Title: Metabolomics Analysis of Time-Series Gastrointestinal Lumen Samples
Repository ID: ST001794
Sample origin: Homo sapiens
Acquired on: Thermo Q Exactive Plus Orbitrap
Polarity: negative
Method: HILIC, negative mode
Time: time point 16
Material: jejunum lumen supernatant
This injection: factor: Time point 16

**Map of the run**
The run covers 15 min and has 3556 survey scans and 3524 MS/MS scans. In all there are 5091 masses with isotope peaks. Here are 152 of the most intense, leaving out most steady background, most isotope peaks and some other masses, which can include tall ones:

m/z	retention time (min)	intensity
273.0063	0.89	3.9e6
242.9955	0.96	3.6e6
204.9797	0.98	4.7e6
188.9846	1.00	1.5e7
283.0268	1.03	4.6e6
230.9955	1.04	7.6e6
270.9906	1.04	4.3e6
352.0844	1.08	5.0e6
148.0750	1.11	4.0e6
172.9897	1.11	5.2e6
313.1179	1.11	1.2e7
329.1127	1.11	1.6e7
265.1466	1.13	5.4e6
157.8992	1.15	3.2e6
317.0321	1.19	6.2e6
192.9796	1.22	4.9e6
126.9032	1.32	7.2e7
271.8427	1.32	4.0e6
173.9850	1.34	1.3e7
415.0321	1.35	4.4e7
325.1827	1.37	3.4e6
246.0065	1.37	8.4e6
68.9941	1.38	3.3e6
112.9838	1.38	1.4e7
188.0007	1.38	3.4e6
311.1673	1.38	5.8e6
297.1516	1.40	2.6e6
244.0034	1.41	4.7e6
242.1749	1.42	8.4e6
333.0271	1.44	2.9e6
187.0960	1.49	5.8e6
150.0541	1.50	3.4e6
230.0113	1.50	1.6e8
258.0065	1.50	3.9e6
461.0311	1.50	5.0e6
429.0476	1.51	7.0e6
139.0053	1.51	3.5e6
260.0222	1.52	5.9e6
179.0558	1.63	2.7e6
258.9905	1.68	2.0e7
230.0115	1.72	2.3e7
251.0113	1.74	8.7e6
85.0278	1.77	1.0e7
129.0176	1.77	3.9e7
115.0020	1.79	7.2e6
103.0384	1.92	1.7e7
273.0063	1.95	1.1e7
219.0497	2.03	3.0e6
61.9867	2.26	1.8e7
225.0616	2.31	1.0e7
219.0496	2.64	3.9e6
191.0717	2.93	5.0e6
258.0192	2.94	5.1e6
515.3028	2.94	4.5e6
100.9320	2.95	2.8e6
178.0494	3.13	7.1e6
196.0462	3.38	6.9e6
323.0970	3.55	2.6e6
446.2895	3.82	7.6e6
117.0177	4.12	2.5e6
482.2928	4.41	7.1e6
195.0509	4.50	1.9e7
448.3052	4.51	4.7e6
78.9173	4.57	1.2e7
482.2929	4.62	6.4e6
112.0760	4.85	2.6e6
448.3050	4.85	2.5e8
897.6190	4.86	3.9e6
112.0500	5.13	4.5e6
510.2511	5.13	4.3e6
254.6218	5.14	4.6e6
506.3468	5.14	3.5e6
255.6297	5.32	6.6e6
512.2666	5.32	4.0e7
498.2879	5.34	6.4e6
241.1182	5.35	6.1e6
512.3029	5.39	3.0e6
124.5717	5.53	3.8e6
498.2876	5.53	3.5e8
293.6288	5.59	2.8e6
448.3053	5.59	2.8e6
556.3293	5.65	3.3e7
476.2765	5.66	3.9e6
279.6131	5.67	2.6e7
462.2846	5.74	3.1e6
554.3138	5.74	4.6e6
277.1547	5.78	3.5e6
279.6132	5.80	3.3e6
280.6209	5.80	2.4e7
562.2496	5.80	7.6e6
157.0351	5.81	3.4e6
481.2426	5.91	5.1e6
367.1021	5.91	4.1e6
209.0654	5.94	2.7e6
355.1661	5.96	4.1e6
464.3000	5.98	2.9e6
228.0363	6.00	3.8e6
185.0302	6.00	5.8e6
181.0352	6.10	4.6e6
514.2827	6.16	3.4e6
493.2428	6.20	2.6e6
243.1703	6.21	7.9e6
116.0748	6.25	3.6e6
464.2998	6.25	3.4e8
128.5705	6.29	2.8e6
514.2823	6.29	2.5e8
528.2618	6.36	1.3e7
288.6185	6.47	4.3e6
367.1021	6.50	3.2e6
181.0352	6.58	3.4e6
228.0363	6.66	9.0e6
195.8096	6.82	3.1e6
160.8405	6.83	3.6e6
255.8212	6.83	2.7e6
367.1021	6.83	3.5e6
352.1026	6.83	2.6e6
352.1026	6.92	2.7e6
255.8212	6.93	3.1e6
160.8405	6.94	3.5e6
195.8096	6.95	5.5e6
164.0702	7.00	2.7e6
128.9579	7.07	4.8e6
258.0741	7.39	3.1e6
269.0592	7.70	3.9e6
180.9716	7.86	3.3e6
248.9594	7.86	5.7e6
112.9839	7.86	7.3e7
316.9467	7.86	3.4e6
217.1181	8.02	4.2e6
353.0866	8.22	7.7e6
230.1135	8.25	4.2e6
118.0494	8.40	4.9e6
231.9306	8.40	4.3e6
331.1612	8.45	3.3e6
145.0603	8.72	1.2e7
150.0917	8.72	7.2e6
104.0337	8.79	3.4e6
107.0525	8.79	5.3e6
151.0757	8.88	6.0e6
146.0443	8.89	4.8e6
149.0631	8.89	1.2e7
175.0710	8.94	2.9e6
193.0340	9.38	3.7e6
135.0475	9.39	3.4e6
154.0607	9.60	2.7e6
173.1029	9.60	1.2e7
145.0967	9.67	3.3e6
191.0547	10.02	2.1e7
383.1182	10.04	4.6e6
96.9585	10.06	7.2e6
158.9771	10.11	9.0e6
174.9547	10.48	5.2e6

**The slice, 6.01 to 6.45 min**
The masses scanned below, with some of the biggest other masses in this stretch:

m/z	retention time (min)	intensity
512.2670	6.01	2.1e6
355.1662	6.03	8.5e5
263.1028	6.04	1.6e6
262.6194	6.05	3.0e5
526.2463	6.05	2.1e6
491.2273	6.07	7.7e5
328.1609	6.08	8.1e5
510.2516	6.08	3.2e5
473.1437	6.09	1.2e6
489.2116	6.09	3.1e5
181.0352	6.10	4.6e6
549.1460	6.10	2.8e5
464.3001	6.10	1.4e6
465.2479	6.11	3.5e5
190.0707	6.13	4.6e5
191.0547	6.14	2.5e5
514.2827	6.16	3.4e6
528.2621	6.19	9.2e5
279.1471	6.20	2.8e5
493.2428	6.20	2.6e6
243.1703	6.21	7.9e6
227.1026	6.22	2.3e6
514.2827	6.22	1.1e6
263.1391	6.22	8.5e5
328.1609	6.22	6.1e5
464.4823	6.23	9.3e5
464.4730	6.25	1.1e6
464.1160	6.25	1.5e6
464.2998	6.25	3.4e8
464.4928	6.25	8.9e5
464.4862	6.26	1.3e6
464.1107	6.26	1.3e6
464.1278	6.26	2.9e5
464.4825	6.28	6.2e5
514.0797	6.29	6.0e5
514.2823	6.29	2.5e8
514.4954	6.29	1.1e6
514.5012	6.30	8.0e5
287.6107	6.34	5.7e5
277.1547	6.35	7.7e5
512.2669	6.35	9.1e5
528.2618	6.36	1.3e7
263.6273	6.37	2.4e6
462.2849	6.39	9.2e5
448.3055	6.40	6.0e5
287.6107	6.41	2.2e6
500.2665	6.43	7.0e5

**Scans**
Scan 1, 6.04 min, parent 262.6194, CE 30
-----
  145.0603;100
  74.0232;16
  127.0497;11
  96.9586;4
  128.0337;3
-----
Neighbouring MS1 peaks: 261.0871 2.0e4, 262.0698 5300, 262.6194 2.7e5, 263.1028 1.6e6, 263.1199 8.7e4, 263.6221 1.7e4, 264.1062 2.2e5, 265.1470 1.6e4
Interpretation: Unassigned. The spectrum may be mixed.

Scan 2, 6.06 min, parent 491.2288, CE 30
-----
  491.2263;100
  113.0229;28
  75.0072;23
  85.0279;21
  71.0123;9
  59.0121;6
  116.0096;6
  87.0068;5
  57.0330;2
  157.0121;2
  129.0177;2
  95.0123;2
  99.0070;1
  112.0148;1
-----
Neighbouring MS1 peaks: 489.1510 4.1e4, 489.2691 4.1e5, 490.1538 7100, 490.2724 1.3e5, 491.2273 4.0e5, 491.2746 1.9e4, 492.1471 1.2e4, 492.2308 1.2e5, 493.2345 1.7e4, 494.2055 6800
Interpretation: Ranked ion formulas (unconfirmed): C26H35O9- 0.35; C19H39O14- 0.30. By mass alone: 113.0229 C5H5O3-, 95.0123 C5H3O2-, 87.0068 C3H3O3-, 75.0072 C2H3O3-, 71.0123 C3H3O2-, 59.0121 C2H3O2-, 57.0330 C3H5O-.

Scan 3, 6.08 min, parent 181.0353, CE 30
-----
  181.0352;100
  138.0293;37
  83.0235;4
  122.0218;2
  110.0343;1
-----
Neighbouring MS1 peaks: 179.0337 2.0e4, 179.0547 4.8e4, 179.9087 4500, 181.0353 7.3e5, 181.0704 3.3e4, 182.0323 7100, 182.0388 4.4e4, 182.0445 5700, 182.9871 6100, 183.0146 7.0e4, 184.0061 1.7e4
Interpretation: [M-H]- of C6H6N4O3; best candidate, uncertain: 1-methyluric acid, Cn1c(=O)[nH]c2[nH]c(=O)[nH]c2c1=O. Class: Imidazopyrimidines.
Peaks:
- m/z 83.0235 C3H3N2O-
- m/z 138.0293 C5H4N3O2-
- m/z 181.0352 precursor
Ranked candidates for C6H6N4O3 [M-H]-:
- 1-methyluric acid, Cn1c(=O)[nH]c2[nH]c(=O)[nH]c2c1=O 59%
- 9-Methyluric acid, Cn1c(=O)[nH]c2c(=O)[nH]c(=O)[nH]c21 3%
- not listed 38%

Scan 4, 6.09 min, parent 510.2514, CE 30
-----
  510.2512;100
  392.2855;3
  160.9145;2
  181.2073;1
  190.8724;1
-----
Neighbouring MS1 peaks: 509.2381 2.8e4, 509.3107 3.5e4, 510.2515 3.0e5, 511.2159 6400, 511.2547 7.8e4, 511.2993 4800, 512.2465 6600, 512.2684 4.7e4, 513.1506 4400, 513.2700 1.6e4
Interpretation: Ion formula C26H40NO7S-; adduct and structure open. Another ion of the same compound would help confirm this.

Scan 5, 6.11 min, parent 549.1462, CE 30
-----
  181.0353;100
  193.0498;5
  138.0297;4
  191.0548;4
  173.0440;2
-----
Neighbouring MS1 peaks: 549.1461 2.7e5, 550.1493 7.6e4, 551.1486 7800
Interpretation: Ranked ion formulas (unconfirmed): C21H30N2O13P- 0.22.

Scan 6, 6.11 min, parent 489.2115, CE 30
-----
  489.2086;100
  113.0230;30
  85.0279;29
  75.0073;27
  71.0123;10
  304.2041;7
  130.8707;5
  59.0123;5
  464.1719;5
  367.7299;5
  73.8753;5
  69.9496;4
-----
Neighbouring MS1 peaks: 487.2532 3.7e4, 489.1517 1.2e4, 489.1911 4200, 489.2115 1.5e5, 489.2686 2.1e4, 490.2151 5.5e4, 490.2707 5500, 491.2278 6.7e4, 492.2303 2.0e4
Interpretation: Best ion formula, uncertain: C26H33O9-.
Peaks:
- m/z 59.0123 C2H3O2-
- m/z 71.0123 C3H3O2-
- m/z 75.0073 C2H3O3-
- m/z 85.0279 C4H5O2-
- m/z 113.0230 C5H5O3-
- m/z 489.2086 precursor

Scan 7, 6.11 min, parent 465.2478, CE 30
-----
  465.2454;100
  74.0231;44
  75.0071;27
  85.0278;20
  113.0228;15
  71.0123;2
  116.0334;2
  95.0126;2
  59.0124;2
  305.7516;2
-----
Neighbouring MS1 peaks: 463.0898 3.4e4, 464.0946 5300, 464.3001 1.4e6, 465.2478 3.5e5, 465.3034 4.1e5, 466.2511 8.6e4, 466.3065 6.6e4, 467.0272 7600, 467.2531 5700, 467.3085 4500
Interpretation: Ion formula C25H37O8-; adduct and structure open. Class: Steroids and steroid derivatives. The spectrum may be mixed.
Peaks:
- m/z 71.0123 C3H3O2-
- m/z 75.0071 C2H3O3-
- m/z 85.0278 C4H5O2-
- m/z 95.0126 C5H3O2-
- m/z 113.0228 C5H5O3-
- m/z 465.2454 precursor

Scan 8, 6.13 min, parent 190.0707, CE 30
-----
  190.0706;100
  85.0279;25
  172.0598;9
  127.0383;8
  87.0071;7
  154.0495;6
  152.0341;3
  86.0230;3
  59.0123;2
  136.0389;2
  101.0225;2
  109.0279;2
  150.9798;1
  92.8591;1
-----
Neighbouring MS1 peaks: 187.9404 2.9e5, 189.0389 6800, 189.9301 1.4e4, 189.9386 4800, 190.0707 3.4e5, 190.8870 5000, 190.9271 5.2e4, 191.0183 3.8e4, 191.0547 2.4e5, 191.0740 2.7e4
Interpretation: Likely formula C7H13NO5 ([M-H]-, ion C7H12NO5-).
Peaks:
- m/z 59.0123 C2H3O2-
- m/z 85.0279 C4H5O2-
- m/z 86.0230 C3H4NO2-
- m/z 87.0071 C3H3O3-
- m/z 101.0225 C4H5O3-
- m/z 109.0279 C6H5O2-
- m/z 127.0383 C6H7O3-
- m/z 136.0389 C7H6NO2-
- m/z 154.0495 C7H8NO3-
- m/z 172.0598 C7H10NO4-
- m/z 190.0706 precursor

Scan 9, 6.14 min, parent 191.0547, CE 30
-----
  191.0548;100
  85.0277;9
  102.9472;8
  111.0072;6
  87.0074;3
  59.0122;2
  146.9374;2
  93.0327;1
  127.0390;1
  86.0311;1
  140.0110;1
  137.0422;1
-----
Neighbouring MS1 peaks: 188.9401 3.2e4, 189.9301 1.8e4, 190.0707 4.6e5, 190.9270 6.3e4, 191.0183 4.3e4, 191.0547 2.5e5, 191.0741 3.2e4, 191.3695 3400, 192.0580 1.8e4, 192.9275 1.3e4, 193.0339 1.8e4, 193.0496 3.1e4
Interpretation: [M-H]- of C7H12O6, probably Quinic acid, O=C(O)C1(O)CC(O)C(O)C(O)C1. Class: Organooxygen compounds.
Peaks:
- m/z 59.0122 C2H3O2- acetate or sugar cross-ring ion
- m/z 85.0277 C4H5O2-
- m/z 87.0074 C3H3O3-
- m/z 93.0327 C6H5O-
- m/z 111.0072 C5H3O3-
- m/z 127.0390 C6H7O3-
- m/z 140.0110 C6H4O4-•
- m/z 191.0548 precursor
Ranked candidates for C7H12O6 [M-H]-:
- Quinic acid, O=C(O)C1(O)CC(O)C(O)C(O)C1 87%
- not listed 13%

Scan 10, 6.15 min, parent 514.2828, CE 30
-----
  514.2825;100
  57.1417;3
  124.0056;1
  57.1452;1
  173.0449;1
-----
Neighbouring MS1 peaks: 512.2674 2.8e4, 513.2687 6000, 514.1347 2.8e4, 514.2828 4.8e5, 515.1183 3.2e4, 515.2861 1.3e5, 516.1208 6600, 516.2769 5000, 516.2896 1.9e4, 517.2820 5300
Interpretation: Best ion formula, uncertain: C26H44NO7S-. A better scan would help confirm this.

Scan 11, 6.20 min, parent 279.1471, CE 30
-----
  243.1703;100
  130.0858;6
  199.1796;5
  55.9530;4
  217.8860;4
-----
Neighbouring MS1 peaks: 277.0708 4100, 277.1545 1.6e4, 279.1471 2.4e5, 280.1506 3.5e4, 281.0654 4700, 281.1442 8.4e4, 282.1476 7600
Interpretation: Tentatively Leucylleucine, CC(C)CC(N)C(=O)NC(CC(C)C)C(=O)O or a related isomer (C12H24N2O3, [M+Cl]-). Class: Carboxylic acids and derivatives.
Peaks:
- m/z 130.0858 C6H12NO2-
- m/z 199.1796 C11H23N2O-
- m/z 243.1703 C12H23N2O3-

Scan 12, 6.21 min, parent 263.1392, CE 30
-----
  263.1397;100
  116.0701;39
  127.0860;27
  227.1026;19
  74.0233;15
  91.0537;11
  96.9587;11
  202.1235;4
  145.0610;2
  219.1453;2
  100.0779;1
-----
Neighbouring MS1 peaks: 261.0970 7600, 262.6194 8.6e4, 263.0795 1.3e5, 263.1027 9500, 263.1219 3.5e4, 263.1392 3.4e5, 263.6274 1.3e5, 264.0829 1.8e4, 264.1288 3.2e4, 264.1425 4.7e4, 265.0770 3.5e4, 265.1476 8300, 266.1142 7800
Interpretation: By mass alone: 116.0701 C5H10NO2-, 74.0233 C2H4NO2-.

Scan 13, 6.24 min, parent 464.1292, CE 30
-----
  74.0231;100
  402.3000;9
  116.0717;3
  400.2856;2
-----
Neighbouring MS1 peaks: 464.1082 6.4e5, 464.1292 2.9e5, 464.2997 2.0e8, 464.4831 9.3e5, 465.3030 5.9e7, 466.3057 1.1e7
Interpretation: Ranked ion formulas (unconfirmed): C20H22N3O10- 0.25. By mass alone: 74.0231 C2H4NO2-. The spectrum may be mixed.

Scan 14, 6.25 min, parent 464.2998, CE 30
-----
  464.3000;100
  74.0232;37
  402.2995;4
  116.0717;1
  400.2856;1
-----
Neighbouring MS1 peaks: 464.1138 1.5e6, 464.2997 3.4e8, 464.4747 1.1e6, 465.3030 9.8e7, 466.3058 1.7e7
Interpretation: Likely formula C26H43NO6 ([M-H]-, ion C26H42NO6-). Class: Steroids and steroid derivatives.
Peaks:
- m/z 74.0232 C2H4NO2-
- m/z 402.2995 C25H40NO3-
- m/z 464.3000 precursor
Ranked candidates for C26H43NO6 [M-H]-:
- glycohyocholic acid, CC(CCC(=O)NCC(=O)O)C1CCC2C3C(O)C(O)C4CC(O)CCC4(C)C3CCC12C 16%
- glycocholic acid, CC(CCC(=O)NCC(=O)O)C1CCC2C3C(O)CC4CC(O)CCC4(C)C3CC(O)C12C 15%
- CC(CCC(=O)NCC(=O)O)C1CCC2C3(O)CCC4CC(O)CCC4(C)C3CC(O)C12C 3%
- not listed 66%

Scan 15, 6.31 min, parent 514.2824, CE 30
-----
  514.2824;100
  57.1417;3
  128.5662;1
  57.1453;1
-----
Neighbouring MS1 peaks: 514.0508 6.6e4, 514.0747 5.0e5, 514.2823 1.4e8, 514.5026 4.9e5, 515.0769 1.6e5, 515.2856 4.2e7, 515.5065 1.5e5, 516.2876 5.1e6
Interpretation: Best ion formula, uncertain: C26H44NO7S-. A better scan would help confirm this.

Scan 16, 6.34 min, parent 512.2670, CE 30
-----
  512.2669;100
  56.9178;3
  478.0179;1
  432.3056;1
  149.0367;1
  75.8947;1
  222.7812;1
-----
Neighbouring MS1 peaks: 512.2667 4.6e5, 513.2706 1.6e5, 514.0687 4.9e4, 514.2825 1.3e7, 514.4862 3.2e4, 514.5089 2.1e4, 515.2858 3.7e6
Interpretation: Best ion formula, uncertain: C26H42NO7S-.

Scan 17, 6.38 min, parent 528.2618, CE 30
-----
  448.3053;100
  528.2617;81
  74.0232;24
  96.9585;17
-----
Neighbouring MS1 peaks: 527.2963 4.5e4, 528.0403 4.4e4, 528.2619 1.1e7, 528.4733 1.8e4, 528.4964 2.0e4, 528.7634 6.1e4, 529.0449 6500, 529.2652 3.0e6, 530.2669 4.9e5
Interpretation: Tentatively CC(CCC(=O)NCC(=O)O)C1CCC2C3C(O)CC4CC(OS(=O)(=O)O)CCC4(C)C3CCC12C or a related isomer (C26H43NO8S, [M-H]-). Class: Steroids and steroid derivatives.
Peaks:
- m/z 74.0232 C2H4NO2-
- m/z 96.9585 HO4S-
- m/z 448.3053 C26H42NO5-
- m/z 528.2617 precursor
Ranked candidates for C26H43NO8S [M-H]-:
- CC(CCC(=O)NCC(=O)O)C1CCC2C3C(O)CC4CC(OS(=O)(=O)O)CCC4(C)C3CCC12C 28%
- glycochenodeoxycholic acid 7-sulfate, CC(CCC(=O)NCC(=O)O)C1CCC2C3C(OS(=O)(=O)O)CC4CC(O)CCC4(C)C3CCC12C 12%
- glycodeoxycholic acid 3-sulfate, CC(CCC(=O)NCC(=O)O)C1CCC2C3CCC4CC(OS(=O)(=O)O)CCC4(C)C3CC(O)C12C 5%
- not listed 55%

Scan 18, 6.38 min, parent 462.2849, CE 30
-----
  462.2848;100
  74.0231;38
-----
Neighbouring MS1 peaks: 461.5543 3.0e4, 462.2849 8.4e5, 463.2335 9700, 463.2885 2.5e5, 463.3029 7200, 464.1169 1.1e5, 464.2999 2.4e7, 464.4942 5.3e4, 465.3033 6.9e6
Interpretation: Likely formula C26H41NO6 ([M-H]-, ion C26H40NO6-). Class: Steroids and steroid derivatives.
Peaks:
- m/z 74.0231 C2H4NO2-
- m/z 462.2848 precursor

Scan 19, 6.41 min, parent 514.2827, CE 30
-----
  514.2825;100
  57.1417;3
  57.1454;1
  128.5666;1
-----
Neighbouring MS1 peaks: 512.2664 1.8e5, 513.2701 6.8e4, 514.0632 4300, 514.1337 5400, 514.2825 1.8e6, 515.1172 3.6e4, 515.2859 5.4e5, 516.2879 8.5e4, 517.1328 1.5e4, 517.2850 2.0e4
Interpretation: Best ion formula, uncertain: C26H44NO7S-. A better scan would help confirm this.

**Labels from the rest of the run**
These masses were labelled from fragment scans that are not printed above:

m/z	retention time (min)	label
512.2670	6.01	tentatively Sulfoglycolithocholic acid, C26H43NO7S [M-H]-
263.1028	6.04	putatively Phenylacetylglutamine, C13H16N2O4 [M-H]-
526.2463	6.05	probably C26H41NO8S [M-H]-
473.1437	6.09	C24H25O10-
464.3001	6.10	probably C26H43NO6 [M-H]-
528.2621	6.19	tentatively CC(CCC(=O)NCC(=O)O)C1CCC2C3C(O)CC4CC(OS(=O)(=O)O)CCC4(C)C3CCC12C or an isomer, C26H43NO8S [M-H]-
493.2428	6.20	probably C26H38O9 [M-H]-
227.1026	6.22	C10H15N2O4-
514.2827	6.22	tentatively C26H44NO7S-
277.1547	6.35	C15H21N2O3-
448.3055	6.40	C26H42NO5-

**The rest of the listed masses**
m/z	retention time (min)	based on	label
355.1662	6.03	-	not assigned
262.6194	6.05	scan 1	not assigned
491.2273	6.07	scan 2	not assigned
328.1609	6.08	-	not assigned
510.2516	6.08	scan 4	probably C26H40NO7S-
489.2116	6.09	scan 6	tentatively C26H33O9-
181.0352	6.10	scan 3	tentatively 1-methyluric acid, C6H6N4O3 [M-H]-
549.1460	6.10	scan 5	not assigned
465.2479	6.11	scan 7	C25H37O8- (the spectrum may be mixed)
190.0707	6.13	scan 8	probably C7H13NO5 [M-H]-
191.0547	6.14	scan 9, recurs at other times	likely Quinic acid, C7H12O6 [M-H]- (perhaps background, or a peak's tail)
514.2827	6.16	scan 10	tentatively C26H44NO7S-
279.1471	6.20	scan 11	tentatively Leucylleucine or an isomer, C12H24N2O3 [M+Cl]-
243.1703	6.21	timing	probably [M-H]- of the molecule that gives 279.1471 (tentatively Leucylleucine or an isomer)
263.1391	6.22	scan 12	not assigned
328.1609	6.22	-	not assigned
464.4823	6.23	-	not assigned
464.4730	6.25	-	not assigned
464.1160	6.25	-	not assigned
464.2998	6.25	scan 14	probably C26H43NO6 [M-H]-
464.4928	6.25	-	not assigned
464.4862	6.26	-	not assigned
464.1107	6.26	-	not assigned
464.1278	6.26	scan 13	not assigned
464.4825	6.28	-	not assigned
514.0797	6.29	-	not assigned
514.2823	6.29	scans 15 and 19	tentatively C26H44NO7S-
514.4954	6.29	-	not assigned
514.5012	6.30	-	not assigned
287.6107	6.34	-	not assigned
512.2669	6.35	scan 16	tentatively C26H42NO7S-
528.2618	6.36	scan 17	tentatively CC(CCC(=O)NCC(=O)O)C1CCC2C3C(O)CC4CC(OS(=O)(=O)O)CCC4(C)C3CCC12C or an isomer, C26H43NO8S [M-H]-
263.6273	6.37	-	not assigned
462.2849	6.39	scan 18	probably C26H41NO6 [M-H]-
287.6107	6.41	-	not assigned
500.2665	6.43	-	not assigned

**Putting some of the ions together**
- At 6.20 min, 2 masses probably come from one molecule, tentatively Leucylleucine or an isomer (C12H24N2O3): 279.1471 [M+Cl]- and 243.1703 [M-H]-.